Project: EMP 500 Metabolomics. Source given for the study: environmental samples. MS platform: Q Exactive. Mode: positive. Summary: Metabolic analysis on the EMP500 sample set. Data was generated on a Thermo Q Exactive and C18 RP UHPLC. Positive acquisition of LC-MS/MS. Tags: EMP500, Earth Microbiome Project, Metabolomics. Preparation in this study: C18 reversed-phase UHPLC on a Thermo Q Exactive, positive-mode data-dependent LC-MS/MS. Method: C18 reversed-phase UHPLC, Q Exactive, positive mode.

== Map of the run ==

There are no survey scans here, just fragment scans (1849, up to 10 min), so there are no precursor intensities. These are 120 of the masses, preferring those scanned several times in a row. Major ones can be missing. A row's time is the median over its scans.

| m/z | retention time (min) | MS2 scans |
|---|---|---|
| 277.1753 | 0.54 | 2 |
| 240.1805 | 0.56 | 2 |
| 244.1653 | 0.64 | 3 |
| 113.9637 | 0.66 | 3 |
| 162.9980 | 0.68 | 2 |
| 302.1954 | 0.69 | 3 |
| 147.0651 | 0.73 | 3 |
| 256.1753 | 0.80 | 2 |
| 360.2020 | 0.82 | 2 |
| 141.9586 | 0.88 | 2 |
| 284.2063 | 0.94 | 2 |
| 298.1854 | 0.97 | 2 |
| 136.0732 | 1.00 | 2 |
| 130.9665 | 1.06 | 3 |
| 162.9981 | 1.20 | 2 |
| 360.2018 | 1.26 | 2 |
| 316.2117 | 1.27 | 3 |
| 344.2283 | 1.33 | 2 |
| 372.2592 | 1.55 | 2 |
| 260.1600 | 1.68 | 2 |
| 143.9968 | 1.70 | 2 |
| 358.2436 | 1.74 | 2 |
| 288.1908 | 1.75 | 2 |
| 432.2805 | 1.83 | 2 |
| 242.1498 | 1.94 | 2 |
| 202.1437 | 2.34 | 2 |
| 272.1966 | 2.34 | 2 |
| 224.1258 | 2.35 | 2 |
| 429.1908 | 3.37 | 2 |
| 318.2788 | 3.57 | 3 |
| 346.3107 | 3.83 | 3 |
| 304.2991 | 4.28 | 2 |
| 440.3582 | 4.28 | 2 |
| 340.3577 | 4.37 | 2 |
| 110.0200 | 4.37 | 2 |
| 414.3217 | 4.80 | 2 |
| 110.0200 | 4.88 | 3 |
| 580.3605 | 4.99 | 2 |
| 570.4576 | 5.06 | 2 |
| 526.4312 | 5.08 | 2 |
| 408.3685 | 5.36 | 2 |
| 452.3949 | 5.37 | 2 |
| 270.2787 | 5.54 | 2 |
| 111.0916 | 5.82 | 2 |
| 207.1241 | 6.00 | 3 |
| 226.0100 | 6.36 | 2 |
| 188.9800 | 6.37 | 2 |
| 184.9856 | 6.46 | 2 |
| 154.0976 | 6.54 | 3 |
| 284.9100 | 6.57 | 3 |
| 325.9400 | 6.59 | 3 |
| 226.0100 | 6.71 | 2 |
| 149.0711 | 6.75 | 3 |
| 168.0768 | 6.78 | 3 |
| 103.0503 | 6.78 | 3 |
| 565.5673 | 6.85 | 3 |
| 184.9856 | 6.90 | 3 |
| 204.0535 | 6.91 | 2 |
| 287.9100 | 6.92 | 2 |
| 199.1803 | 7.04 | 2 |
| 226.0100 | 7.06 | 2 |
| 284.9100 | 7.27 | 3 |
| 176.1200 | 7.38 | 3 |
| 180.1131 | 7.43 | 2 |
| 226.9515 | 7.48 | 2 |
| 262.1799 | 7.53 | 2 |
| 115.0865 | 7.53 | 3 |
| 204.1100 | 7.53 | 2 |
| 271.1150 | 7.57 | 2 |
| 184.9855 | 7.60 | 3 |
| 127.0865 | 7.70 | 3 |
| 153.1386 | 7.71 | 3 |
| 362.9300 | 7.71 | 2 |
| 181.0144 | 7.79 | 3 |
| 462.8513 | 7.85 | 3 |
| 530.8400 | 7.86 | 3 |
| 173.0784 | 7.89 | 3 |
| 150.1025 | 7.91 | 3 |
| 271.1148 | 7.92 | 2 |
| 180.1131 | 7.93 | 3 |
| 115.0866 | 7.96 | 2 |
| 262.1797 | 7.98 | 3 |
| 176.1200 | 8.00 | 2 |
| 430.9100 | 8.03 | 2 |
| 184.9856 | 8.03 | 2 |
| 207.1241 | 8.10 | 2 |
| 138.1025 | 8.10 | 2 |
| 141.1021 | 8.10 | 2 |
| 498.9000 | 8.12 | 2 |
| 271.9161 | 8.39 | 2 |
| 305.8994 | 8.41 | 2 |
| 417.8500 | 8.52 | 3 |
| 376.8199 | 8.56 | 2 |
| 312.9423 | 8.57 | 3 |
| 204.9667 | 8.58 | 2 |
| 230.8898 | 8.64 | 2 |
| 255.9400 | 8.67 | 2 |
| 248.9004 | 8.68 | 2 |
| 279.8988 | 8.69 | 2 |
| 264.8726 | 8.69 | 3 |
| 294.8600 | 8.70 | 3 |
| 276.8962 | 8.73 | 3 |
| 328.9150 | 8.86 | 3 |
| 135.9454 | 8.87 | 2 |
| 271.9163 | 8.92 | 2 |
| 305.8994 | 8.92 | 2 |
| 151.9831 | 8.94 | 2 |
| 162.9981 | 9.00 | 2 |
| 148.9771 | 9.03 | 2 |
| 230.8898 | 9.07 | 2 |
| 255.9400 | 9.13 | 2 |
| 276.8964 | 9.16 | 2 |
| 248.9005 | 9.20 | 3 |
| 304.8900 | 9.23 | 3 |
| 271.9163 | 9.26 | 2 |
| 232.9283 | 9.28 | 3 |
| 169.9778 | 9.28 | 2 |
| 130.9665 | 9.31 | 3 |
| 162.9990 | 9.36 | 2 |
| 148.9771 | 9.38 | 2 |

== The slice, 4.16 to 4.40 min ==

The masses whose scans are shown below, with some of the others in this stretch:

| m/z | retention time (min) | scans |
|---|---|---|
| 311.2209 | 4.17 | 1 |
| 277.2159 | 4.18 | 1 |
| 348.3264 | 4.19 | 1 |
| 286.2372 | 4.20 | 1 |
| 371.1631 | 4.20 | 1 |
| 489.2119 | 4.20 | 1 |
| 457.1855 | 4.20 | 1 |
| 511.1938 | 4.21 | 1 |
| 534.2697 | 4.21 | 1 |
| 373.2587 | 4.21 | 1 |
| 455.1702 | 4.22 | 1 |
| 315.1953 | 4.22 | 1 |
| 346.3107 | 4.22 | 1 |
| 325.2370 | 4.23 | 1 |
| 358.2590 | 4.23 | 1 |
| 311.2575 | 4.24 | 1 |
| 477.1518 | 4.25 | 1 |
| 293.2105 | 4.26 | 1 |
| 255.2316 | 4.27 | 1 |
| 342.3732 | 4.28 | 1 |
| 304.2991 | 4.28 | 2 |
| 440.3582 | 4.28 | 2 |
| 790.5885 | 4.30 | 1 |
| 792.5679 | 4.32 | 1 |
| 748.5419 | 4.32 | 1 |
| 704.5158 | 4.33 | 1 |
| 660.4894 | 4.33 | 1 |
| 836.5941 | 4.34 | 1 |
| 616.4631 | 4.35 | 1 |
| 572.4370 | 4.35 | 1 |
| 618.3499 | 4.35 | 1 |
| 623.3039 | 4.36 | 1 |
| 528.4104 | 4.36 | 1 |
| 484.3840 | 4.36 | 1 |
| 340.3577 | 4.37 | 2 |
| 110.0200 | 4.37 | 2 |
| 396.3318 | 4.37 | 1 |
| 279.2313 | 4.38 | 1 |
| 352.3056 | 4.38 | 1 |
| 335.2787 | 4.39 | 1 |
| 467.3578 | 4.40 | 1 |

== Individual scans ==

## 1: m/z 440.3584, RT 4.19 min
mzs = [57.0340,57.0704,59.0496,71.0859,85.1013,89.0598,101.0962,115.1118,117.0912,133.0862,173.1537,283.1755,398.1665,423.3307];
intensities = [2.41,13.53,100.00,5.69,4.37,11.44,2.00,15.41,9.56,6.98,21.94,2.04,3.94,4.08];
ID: Likely formula C22H46O7 ([M+NH4]+, ion C22H50NO7+). Class: Organooxygen compounds.
Structure candidates for C22H46O7 [M+NH4]+, most likely first:
- 22% CCCCOCC(C)OCC(C)OCC(C)OCC(C)OCC(C)OCC(C)O
- 12% CCCCOC(C)COC(C)COC(C)COC(C)COC(C)COC(C)CO
- 66% not listed
Peak formulas, by exact mass:
- 423.3307 C22H47O7+ loss of NH3
- 173.1537 C10H21O2+
- 133.0862 C6H13O3+
- 117.0912 C6H13O2+
- 115.1118 C7H15O+
- 89.0598 C4H9O2+
- 85.1013 C6H13+
- 71.0859 C5H11+
- 59.0496 C3H7O+
- 57.0704 C4H9+

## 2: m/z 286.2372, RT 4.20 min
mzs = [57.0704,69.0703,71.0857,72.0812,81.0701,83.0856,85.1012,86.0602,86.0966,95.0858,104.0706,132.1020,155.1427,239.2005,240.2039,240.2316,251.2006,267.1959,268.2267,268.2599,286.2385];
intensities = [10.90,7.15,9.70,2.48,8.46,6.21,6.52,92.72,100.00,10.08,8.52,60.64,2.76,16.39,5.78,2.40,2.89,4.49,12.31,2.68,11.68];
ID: Likely formula C16H31NO3 ([M+H]+, ion C16H32NO3+).
Structure candidates for C16H31NO3 [M+H]+, most likely first:
- 24% Leu-C10:0, CCCCCCCCCC(=O)NC(CC(C)C)C(=O)O
- 3% 2-(decanoylamino)hexanoic acid, CCCCCCCCCC(=O)NC(CCCC)C(=O)O
- 73% not listed
Peak formulas, by exact mass:
- 286.2385 C16H32NO3+ (precursor)
- 268.2267 C16H30NO2+ loss of H2O
- 239.2005 C15H27O2+ loss of CH5NO
- 132.1020 C6H14NO2+ loss of C10H18O
- 104.0706 C4H10NO2+ loss of C12H22O
- 95.0858 C7H11+ loss of C9H21NO3
- 86.0966 C5H12N+
- 86.0602 C4H8NO+
- 85.1012 C6H13+
- 83.0856 C6H11+
- 81.0701 C6H9+
- 71.0857 C5H11+
- 69.0703 C5H9+
- 57.0704 C4H9+

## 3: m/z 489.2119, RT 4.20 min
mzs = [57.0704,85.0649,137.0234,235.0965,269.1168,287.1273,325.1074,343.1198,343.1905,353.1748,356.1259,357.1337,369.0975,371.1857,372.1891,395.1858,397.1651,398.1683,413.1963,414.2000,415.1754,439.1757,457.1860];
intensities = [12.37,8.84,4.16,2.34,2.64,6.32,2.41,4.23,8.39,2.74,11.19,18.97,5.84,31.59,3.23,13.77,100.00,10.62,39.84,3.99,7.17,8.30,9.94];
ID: Likely formula C26H32O9 ([M+H]+, ion C26H33O9+).
Peak formulas, by exact mass:
- 457.1860 C25H29O8+ loss of CH4O
- 439.1757 C25H27O7+
- 415.1754 C23H27O7+ loss of C3H6O2
- 413.1963 C24H29O6+ loss of C2H4O3
- 397.1651 C23H25O6+ loss of C3H8O3
- 395.1858 C24H27O5+ loss of C2H6O4
- 371.1857 C22H27O5+ loss of C4H6O4
- 357.1337 C20H21O6+ loss of C6H12O3
- 356.1259 C20H20O6+•
- 343.1905 C21H27O4+ loss of C5H6O5
- 287.1273 C17H19O4+
- 137.0234 C7H5O3+
- 85.0649 C5H9O+
- 57.0704 C4H9+

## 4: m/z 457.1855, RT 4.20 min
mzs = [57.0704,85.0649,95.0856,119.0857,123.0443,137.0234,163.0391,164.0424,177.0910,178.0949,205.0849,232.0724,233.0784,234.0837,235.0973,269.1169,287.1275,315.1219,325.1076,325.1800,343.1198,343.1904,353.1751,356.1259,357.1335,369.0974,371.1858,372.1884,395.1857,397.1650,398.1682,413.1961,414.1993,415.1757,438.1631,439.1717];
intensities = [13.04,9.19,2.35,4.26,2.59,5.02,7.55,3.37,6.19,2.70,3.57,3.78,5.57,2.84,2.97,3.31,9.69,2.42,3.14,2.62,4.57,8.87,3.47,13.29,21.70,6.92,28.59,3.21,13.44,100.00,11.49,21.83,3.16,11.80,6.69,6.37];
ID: Ion formula C25H29O8+; adduct and structure open.
Peak formulas, by exact mass:
- 415.1757 C23H27O7+ loss of C2H2O
- 413.1961 C24H29O6+ loss of CO2
- 397.1650 C23H25O6+ loss of C2H4O2
- 395.1857 C24H27O5+ loss of CH2O3
- 371.1858 C22H27O5+ loss of C3H2O3
- 369.0974 C20H17O7+ loss of C5H12O
- 357.1335 C20H21O6+ loss of C5H8O2
- 356.1259 C20H20O6+•
- 343.1904 C21H27O4+ loss of C4H2O4
- 287.1275 C17H19O4+ loss of C8H10O4
- 177.0910 C11H13O2+
- 163.0391 C9H7O3+
- 137.0234 C7H5O3+
- 119.0857 C9H11+
- 85.0649 C5H9O+
- 57.0704 C4H9+

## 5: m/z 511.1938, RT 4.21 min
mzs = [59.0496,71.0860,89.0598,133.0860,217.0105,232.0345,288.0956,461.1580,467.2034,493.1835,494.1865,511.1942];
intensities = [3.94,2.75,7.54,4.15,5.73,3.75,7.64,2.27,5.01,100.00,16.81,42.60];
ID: Appears at about the same time as scan 3, and the two masses fit one molecule, C26H32O9, as [M+H]+ there and [M+Na]+ here. So this ion is probably C26H32NaO9+.
Peak formulas, by exact mass:
- 511.1942 C26H32NaO9+ (precursor)
- 493.1835 C26H30NaO8+ loss of H2O
- 467.2034 C25H32NaO7+ loss of CO2
- 217.0105 C9H6NaO5+
- 133.0860 C6H13O3+
- 89.0598 C4H9O2+

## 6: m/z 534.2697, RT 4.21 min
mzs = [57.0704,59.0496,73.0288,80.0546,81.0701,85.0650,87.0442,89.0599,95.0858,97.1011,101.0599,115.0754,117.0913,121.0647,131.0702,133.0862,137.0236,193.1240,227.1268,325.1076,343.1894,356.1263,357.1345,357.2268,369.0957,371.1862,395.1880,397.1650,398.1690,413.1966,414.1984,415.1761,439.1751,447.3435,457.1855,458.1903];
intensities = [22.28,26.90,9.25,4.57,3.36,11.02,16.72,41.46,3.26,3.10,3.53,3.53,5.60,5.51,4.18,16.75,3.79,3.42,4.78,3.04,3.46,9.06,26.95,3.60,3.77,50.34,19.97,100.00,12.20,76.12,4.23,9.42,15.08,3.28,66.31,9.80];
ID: Ion C28H40NO9+; neutral C28H36O9, RDBE 11; structure open.
Peak formulas, by exact mass:
- 457.1855 C25H29O8+
- 439.1751 C25H27O7+
- 415.1761 C23H27O7+ loss of C5H13NO2
- 413.1966 C24H29O6+ loss of C4H11NO3
- 371.1862 C22H27O5+ loss of C6H13NO4
- 357.1345 C20H21O6+ loss of C8H19NO3
- 227.1268 C12H19O4+
- 133.0862 C6H13O3+
- 131.0702 C6H11O3+
- 121.0647 C8H9O+
- 117.0913 C6H13O2+
- 89.0599 C4H9O2+
- 87.0442 C4H7O2+
- 85.0650 C5H9O+
- 73.0288 C3H5O2+
- 59.0496 C3H7O+
- 57.0704 C4H9+

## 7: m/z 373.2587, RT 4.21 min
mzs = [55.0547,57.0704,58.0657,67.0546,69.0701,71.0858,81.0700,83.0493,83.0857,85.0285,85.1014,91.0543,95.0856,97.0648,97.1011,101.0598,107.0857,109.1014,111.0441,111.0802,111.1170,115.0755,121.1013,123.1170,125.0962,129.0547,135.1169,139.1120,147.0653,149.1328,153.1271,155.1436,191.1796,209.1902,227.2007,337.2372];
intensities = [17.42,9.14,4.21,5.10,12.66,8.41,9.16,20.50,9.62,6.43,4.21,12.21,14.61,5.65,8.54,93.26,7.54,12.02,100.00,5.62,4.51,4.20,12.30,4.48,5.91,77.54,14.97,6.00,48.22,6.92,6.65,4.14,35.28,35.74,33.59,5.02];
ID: Likely formula C20H36O6 ([M+H]+, ion C20H37O6+).
Peak formulas, by exact mass:
- 337.2372 C20H33O4+ loss of 2 H2O
- 227.2007 C14H27O2+ loss of C6H10O4
- 209.1902 C14H25O+ loss of C6H12O5
- 191.1796 C14H23+ loss of C6H14O6
- 155.1436 C10H19O+
- 153.1271 C10H17O+
- 149.1328 C11H17+
- 147.0653 C6H11O4+
- 139.1120 C9H15O+
- 135.1169 C10H15+
- 129.0547 C6H9O3+
- 125.0962 C8H13O+
- 123.1170 C9H15+
- 121.1013 C9H13+
- 115.0755 C6H11O2+
- 111.1170 C8H15+
- 111.0802 C7H11O+
- 111.0441 C6H7O2+
- 109.1014 C8H13+
- 107.0857 C8H11+
- 101.0598 C5H9O2+
- 97.1011 C7H13+
- 97.0648 C6H9O+
- 95.0856 C7H11+
- 91.0543 C7H7+
- 85.1014 C6H13+
- 85.0285 C4H5O2+
- 83.0857 C6H11+
- 83.0493 C5H7O+
- 81.0700 C6H9+
- 71.0858 C5H11+
- 69.0701 C5H9+
- 67.0546 C5H7+
- 57.0704 C4H9+
- 55.0547 C4H7+

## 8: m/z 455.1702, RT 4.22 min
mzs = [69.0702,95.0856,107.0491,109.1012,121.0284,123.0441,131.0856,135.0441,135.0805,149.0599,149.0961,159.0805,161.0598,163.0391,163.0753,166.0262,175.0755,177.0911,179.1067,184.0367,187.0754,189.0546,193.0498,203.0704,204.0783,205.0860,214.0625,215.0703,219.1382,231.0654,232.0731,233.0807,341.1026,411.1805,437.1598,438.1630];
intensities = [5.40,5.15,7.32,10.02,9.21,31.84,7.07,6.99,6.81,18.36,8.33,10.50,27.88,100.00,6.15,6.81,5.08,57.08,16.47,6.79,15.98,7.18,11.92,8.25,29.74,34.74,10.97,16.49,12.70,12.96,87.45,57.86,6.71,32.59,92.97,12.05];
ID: Likely formula C25H26O8 ([M+H]+, ion C25H27O8+).
Peak formulas, by exact mass:
- 437.1598 C25H25O7+ loss of H2O
- 411.1805 C24H27O6+ loss of CO2
- 341.1026 C19H17O6+ loss of C6H10O2
- 233.0807 C13H13O4+
- 232.0731 C13H12O4+•
- 231.0654 C13H11O4+
- 219.1382 C14H19O2+
- 215.0703 C13H11O3+
- 214.0625 C13H10O3+•
- 205.0860 C12H13O3+
- 204.0783 C12H12O3+•
- 203.0704 C12H11O3+
- 193.0498 C10H9O4+
- 189.0546 C11H9O3+
- 187.0754 C12H11O2+
- 179.1067 C11H15O2+
- 177.0911 C11H13O2+
- 175.0755 C11H11O2+
- 163.0753 C10H11O2+
- 163.0391 C9H7O3+
- 161.0598 C10H9O2+
- 159.0805 C11H11O+
- 149.0961 C10H13O+
- 149.0599 C9H9O2+
- 135.0805 C9H11O+
- 135.0441 C8H7O2+
- 131.0856 C10H11+
- 123.0441 C7H7O2+
- 121.0284 C7H5O2+
- 109.1012 C8H13+
- 107.0491 C7H7O+
- 95.0856 C7H11+
- 69.0702 C5H9+

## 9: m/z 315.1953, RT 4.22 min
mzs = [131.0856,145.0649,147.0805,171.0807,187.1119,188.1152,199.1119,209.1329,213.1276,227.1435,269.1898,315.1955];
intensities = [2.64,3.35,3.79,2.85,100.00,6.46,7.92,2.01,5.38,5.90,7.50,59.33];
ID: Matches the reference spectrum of 1,4a-dimethyl-9-oxo-7-propan-2-yl-3,4,10,10a-tetrahydro-2H-phenanthrene-1-carboxylic acid. Formula C20H26O3, ion [M+H]+, structure CC(C)c1ccc2c(c1)C(=O)CC1C(C)(C(=O)O)CCCC21C. Stereochemistry is not determined.
Peak formulas, by exact mass:
- 315.1955 C20H27O3+ (precursor)
- 269.1898 C19H25O+ loss of CH2O2
- 227.1435 C16H19O+ loss of C4H8O2
- 213.1276 C15H17O+ loss of C5H10O2
- 209.1329 C16H17+ loss of C4H10O3
- 199.1119 C14H15O+ loss of C6H12O2
- 187.1119 C13H15O+ loss of C7H12O2
- 171.0807 C12H11O+ loss of C8H16O2
- 147.0805 C10H11O+ loss of C10H16O2
- 145.0649 C10H9O+ loss of C10H18O2
- 131.0856 C10H11+ loss of C10H16O3

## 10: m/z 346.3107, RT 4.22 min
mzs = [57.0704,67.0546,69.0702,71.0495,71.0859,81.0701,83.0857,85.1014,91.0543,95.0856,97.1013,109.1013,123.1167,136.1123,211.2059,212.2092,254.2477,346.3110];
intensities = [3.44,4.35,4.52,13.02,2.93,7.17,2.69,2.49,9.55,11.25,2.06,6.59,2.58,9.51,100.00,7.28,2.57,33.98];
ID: Likely formula C23H40NO ([M]+, ion C23H40NO+). Class: Benzene and substituted derivatives.
Structure candidates for C23H40NO [M]+, most likely first:
- 17% CCCCCCCCCCC(=O)CCC[N+](C)(C)Cc1ccccc1 (in silico)
- 83% not listed
Peak formulas, by exact mass:
- 346.3110 C23H40NO+ (precursor)
- 211.2059 C14H27O+ loss of C9H13N
- 136.1123 C9H14N+
- 109.1013 C8H13+
- 95.0856 C7H11+
- 91.0543 C7H7+
- 81.0701 C6H9+
- 71.0495 C4H7O+
- 69.0702 C5H9+
- 67.0546 C5H7+

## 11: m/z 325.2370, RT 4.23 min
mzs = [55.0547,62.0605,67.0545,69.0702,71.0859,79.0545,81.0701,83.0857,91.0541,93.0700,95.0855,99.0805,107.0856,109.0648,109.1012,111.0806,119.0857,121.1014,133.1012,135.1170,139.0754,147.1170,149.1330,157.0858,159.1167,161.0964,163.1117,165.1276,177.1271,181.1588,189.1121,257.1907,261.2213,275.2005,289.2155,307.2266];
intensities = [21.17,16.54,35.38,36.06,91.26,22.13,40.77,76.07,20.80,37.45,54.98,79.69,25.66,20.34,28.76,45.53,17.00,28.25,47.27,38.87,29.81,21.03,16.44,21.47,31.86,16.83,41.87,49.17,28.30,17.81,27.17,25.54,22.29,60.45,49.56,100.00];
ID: Likely formula C19H32O4 ([M+H]+, ion C19H33O4+).
Peak formulas, by exact mass:
- 307.2266 C19H31O3+ loss of H2O
- 289.2155 C19H29O2+ loss of 2 H2O
- 275.2005 C18H27O2+
- 261.2213 C18H29O+ loss of CH2O2 + H2O
- 257.1907 C18H25O+
- 189.1121 C9H17O4+ loss of C10H16
- 181.1588 C12H21O+ loss of C7H12O3
- 177.1271 C12H17O+ loss of C7H16O3
- 165.1276 C11H17O+ loss of C8H16O3
- 163.1117 C11H15O+ loss of C8H18O3
- 161.0964 C11H13O+
- 159.1167 C12H15+
- 157.0858 C8H13O3+ loss of C11H20O
- 149.1330 C11H17+ loss of C8H16O4
- 147.1170 C11H15+ loss of C8H18O4
- 139.0754 C8H11O2+ loss of C11H22O2
- 135.1170 C10H15+ loss of C9H18O4
- 133.1012 C10H13+ loss of C9H20O4
- 121.1014 C9H13+
- 119.0857 C9H11+
- 111.0806 C7H11O+
- 109.1012 C8H13+
- 109.0648 C7H9O+
- 107.0856 C8H11+
- 99.0805 C6H11O+
- 95.0855 C7H11+
- 93.0700 C7H9+
- 91.0541 C7H7+
- 83.0857 C6H11+
- 81.0701 C6H9+
- 79.0545 C6H7+
- 71.0859 C5H11+
- 69.0702 C5H9+
- 67.0545 C5H7+
- 55.0547 C4H7+

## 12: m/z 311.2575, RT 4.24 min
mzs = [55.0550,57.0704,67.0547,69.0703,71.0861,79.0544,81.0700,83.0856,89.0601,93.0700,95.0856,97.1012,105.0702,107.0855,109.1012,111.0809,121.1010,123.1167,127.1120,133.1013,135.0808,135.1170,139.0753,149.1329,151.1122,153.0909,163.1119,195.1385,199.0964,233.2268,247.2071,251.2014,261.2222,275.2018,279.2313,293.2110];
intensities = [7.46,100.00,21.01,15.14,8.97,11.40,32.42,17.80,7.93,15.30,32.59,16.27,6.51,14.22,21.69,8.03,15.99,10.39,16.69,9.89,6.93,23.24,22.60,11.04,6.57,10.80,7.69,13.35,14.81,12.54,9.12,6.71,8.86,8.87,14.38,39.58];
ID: Ion formula C19H35O3+; adduct and structure open.
Peak formulas, by exact mass:
- 279.2313 C18H31O2+ loss of CH4O
- 261.2222 C18H29O+
- 251.2014 C16H27O2+ loss of C3H8O
- 233.2268 C17H29+ loss of C2H6O3
- 195.1385 C12H19O2+ loss of C7H16O
- 163.1119 C11H15O+
- 153.0909 C9H13O2+ loss of C10H22O
- 151.1122 C10H15O+ loss of C9H20O2
- 149.1329 C11H17+ loss of C8H18O3
- 139.0753 C8H11O2+ loss of C11H24O
- 135.1170 C10H15+ loss of C9H20O3
- 135.0808 C9H11O+
- 133.1013 C10H13+
- 127.1120 C8H15O+ loss of C11H20O2
- 123.1167 C9H15+ loss of C10H20O3
- 121.1010 C9H13+ loss of C10H22O3
- 111.0809 C7H11O+
- 109.1012 C8H13+
- 107.0855 C8H11+
- 105.0702 C8H9+
- 97.1012 C7H13+
- 95.0856 C7H11+
- 93.0700 C7H9+
- 83.0856 C6H11+
- 81.0700 C6H9+
- 79.0544 C6H7+
- 71.0861 C5H11+
- 69.0703 C5H9+
- 67.0547 C5H7+
- 57.0704 C4H9+
- 55.0550 C4H7+

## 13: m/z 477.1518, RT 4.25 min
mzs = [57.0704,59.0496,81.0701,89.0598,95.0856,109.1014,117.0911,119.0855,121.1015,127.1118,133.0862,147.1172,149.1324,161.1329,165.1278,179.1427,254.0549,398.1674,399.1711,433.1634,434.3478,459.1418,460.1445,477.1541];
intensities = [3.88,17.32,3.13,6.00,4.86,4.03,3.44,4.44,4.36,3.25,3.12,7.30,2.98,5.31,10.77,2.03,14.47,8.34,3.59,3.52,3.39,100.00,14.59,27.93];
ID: Appears at about the same time as scan 8, and the two masses fit one molecule, C25H26O8, as [M+H]+ there and [M+Na]+ here. So this ion is probably C25H26NaO8+.
Peak formulas, by exact mass:
- 477.1541 C25H26NaO8+ (precursor)
- 459.1418 C25H24NaO7+ loss of H2O
- 254.0549 C13H11NaO4+•
- 165.1278 C11H17O+
- 161.1329 C12H17+
- 147.1172 C11H15+
- 121.1015 C9H13+
- 119.0855 C9H11+
- 109.1014 C8H13+
- 95.0856 C7H11+
- 89.0598 C4H9O2+
- 59.0496 C3H7O+

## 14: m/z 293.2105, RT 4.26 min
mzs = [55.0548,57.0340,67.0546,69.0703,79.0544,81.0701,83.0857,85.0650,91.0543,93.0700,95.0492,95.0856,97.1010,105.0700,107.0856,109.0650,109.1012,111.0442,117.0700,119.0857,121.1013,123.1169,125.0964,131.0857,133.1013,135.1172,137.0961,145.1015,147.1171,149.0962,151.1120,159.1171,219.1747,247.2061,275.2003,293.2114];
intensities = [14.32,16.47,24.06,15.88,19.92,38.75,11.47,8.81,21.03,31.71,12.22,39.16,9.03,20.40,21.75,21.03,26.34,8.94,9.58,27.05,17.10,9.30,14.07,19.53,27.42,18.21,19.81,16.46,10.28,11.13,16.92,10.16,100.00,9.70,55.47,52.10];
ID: Ion formula C18H29O3+; adduct and structure open.
Peak formulas, by exact mass:
- 293.2114 C18H29O3+ (precursor)
- 275.2003 C18H27O2+ loss of H2O
- 247.2061 C17H27O+ loss of CH2O2
- 219.1747 C15H23O+ loss of C3H6O2
- 159.1171 C12H15+ loss of C6H14O3
- 151.1120 C10H15O+ loss of C8H14O2
- 149.0962 C10H13O+ loss of C8H16O2
- 147.1171 C11H15+ loss of C7H14O3
- 145.1015 C11H13+ loss of C7H16O3
- 137.0961 C9H13O+ loss of C9H16O2
- 135.1172 C10H15+ loss of C8H14O3
- 133.1013 C10H13+ loss of C8H16O3
- 131.0857 C10H11+ loss of C8H18O3
- 125.0964 C8H13O+ loss of C10H16O2
- 123.1169 C9H15+ loss of C9H14O3
- 121.1013 C9H13+ loss of C9H16O3
- 119.0857 C9H11+ loss of C9H18O3
- 117.0700 C9H9+ loss of C9H20O3
- 111.0442 C6H7O2+ loss of C12H22O
- 109.1012 C8H13+ loss of C10H16O3
- 109.0650 C7H9O+ loss of C11H20O2
- 107.0856 C8H11+ loss of C10H18O3
- 105.0700 C8H9+ loss of C10H20O3
- 97.1010 C7H13+ loss of C11H16O3
- 95.0856 C7H11+ loss of C11H18O3
- 95.0492 C6H7O+ loss of C12H22O2
- 93.0700 C7H9+
- 91.0543 C7H7+
- 85.0650 C5H9O+
- 83.0857 C6H11+
- 81.0701 C6H9+
- 79.0544 C6H7+
- 69.0703 C5H9+
- 67.0546 C5H7+
- 57.0340 C3H5O+
- 55.0548 C4H7+

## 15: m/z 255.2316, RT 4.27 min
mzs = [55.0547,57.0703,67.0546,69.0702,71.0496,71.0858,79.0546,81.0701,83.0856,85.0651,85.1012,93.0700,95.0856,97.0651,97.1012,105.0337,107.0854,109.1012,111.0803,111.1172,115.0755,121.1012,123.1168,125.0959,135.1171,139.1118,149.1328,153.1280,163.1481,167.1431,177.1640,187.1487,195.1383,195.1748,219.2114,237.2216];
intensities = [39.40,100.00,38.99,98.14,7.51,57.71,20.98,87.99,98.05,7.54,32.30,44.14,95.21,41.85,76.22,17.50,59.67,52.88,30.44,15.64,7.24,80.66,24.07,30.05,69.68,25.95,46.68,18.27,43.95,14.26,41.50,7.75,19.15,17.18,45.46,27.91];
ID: Ion formula C16H31O2+; adduct and structure open.
Peak formulas, by exact mass:
- 237.2216 C16H29O+ loss of H2O
- 219.2114 C16H27+ loss of 2 H2O
- 195.1748 C13H23O+ loss of C3H8O
- 177.1640 C13H21+
- 167.1431 C11H19O+ loss of C5H12O
- 153.1280 C10H17O+ loss of C6H14O
- 139.1118 C9H15O+ loss of C7H16O
- 135.1171 C10H15+
- 125.0959 C8H13O+ loss of C8H18O
- 123.1168 C9H15+ loss of C7H16O2
- 121.1012 C9H13+
- 115.0755 C6H11O2+ loss of C10H20
- 111.1172 C8H15+ loss of C8H16O2
- 111.0803 C7H11O+ loss of C9H20O
- 109.1012 C8H13+ loss of C8H18O2
- 107.0854 C8H11+
- 97.1012 C7H13+ loss of C9H18O2
- 97.0651 C6H9O+ loss of C10H22O
- 95.0856 C7H11+ loss of C9H20O2
- 93.0700 C7H9+
- 85.1012 C6H13+ loss of C10H18O2
- 85.0651 C5H9O+ loss of C11H22O
- 83.0856 C6H11+ loss of C10H20O2
- 81.0701 C6H9+ loss of C10H22O2
- 79.0546 C6H7+
- 71.0858 C5H11+ loss of C11H20O2
- 71.0496 C4H7O+ loss of C12H24O
- 69.0702 C5H9+ loss of C11H22O2
- 67.0546 C5H7+ loss of C11H24O2
- 57.0703 C4H9+ loss of C12H22O2
- 55.0547 C4H7+

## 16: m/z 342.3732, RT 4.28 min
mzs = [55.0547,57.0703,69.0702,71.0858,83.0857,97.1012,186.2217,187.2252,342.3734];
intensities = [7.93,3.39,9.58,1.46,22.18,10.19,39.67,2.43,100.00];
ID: Ion formula C22H48NO+; adduct and structure open.
Peak formulas, by exact mass:
- 342.3734 C22H48NO+ (precursor)
- 186.2217 C12H28N+ loss of C10H20O
- 97.1012 C7H13+
- 83.0857 C6H11+
- 69.0702 C5H9+
- 57.0703 C4H9+
- 55.0547 C4H7+

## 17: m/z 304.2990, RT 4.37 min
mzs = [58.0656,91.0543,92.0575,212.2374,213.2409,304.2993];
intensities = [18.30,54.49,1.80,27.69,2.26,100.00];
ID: Likely Benzododecinium, CCCCCCCCCCCC[N+](C)(C)Cc1ccccc1 or a close isomer (C21H38N, [M]+).
Peak formulas, by exact mass:
- 304.2993 C21H38N+ (precursor)
- 212.2374 C14H30N+ loss of C7H8
- 91.0543 C7H7+
- 58.0656 C3H8N+

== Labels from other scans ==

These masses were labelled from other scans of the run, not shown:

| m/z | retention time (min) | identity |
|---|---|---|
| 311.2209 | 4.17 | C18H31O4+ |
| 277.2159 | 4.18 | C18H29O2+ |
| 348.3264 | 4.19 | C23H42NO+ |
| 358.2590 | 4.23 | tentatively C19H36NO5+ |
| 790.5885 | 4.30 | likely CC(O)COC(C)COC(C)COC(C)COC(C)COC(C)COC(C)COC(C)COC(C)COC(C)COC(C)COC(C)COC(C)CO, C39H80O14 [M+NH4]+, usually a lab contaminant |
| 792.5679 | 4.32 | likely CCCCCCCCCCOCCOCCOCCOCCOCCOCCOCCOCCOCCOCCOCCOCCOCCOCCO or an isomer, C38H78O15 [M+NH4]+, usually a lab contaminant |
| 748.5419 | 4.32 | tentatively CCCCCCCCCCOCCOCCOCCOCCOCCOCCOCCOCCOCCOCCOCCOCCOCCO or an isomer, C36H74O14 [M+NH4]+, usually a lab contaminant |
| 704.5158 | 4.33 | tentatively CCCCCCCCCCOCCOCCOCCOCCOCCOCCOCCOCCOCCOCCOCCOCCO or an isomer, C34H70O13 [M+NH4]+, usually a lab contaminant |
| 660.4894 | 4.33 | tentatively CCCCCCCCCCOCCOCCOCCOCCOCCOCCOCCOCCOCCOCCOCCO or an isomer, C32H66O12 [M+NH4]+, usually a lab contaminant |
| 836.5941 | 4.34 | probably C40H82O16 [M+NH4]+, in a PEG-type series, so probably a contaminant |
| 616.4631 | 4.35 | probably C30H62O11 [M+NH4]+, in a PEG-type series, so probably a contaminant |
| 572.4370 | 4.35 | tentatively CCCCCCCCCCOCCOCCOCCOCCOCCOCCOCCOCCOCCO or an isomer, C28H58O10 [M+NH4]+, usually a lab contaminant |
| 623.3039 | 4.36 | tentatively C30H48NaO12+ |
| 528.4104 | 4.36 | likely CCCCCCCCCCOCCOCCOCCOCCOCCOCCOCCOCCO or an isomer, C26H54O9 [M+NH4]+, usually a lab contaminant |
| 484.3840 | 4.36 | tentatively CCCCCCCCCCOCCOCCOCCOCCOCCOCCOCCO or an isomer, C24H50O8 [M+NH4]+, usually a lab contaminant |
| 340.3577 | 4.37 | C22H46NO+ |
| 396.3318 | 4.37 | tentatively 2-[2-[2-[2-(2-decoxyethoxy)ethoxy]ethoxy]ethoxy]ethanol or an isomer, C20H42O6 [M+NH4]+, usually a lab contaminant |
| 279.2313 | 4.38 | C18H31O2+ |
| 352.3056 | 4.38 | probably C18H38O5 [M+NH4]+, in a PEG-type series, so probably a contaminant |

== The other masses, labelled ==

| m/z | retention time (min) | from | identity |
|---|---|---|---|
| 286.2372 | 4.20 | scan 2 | probably C16H31NO3 [M+H]+ |
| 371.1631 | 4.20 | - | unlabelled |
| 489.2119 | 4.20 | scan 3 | probably C26H32O9 [M+H]+ |
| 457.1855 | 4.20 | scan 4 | C25H29O8+ |
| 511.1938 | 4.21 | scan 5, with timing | probably [M+Na]+ of the molecule that gives 489.2119 (C26H32O9) |
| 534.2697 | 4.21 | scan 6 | C28H40NO9+ |
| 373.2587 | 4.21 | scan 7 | probably C20H36O6 [M+H]+ |
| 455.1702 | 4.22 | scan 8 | probably C25H26O8 [M+H]+ |
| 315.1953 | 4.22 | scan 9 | putatively 1,4a-dimethyl-9-oxo-7-propan-2-yl-3,4,10,10a-tetrahydro-2H-phenanthrene-1-carboxylic acid, C20H26O3 [M+H]+ |
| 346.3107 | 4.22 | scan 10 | probably C23H40NO [M]+ |
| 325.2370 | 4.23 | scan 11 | probably C19H32O4 [M+H]+ |
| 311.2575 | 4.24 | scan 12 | C19H35O3+ |
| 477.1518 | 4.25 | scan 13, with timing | probably [M+Na]+ of the molecule that gives 455.1702 (C25H26O8) |
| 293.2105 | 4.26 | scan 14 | C18H29O3+ |
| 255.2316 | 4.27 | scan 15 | C16H31O2+ |
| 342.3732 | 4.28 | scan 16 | C22H48NO+ |
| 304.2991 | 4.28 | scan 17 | likely Benzododecinium or an isomer, C21H38N [M]+, usually a lab contaminant |
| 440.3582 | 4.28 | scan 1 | probably C22H46O7 [M+NH4]+, in a PEG-type series, so probably a contaminant |
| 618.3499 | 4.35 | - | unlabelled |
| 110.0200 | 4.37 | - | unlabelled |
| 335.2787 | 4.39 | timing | probably [M+H]+ of the molecule that gives 352.3056 (C18H38O5), in a PEG-type series, so probably a contaminant |
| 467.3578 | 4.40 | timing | probably [M+H]+ of the molecule that gives 484.3840 (tentatively CCCCCCCCCCOCCOCCOCCOCCOCCOCCOCCO or an isomer), usually a lab contaminant |

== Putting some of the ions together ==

- At 4.20 min, 2 masses probably come from one molecule, C26H32O9: 489.2119 [M+H]+ and 511.1938 [M+Na]+.
- At 4.22 min, 2 masses probably come from one molecule, C25H26O8: 455.1702 [M+H]+ and 477.1518 [M+Na]+.
- At 4.36 min, 2 masses probably come from one molecule, tentatively CCCCCCCCCCOCCOCCOCCOCCOCCOCCOCCO or an isomer (C24H50O8), usually a lab contaminant: 484.3840 [M+NH4]+ and 467.3578 [M+H]+.
- At 4.38 min, 2 masses probably come from one molecule, C18H38O5, in a PEG-type series, so probably a contaminant: 352.3056 [M+NH4]+ and 335.2787 [M+H]+.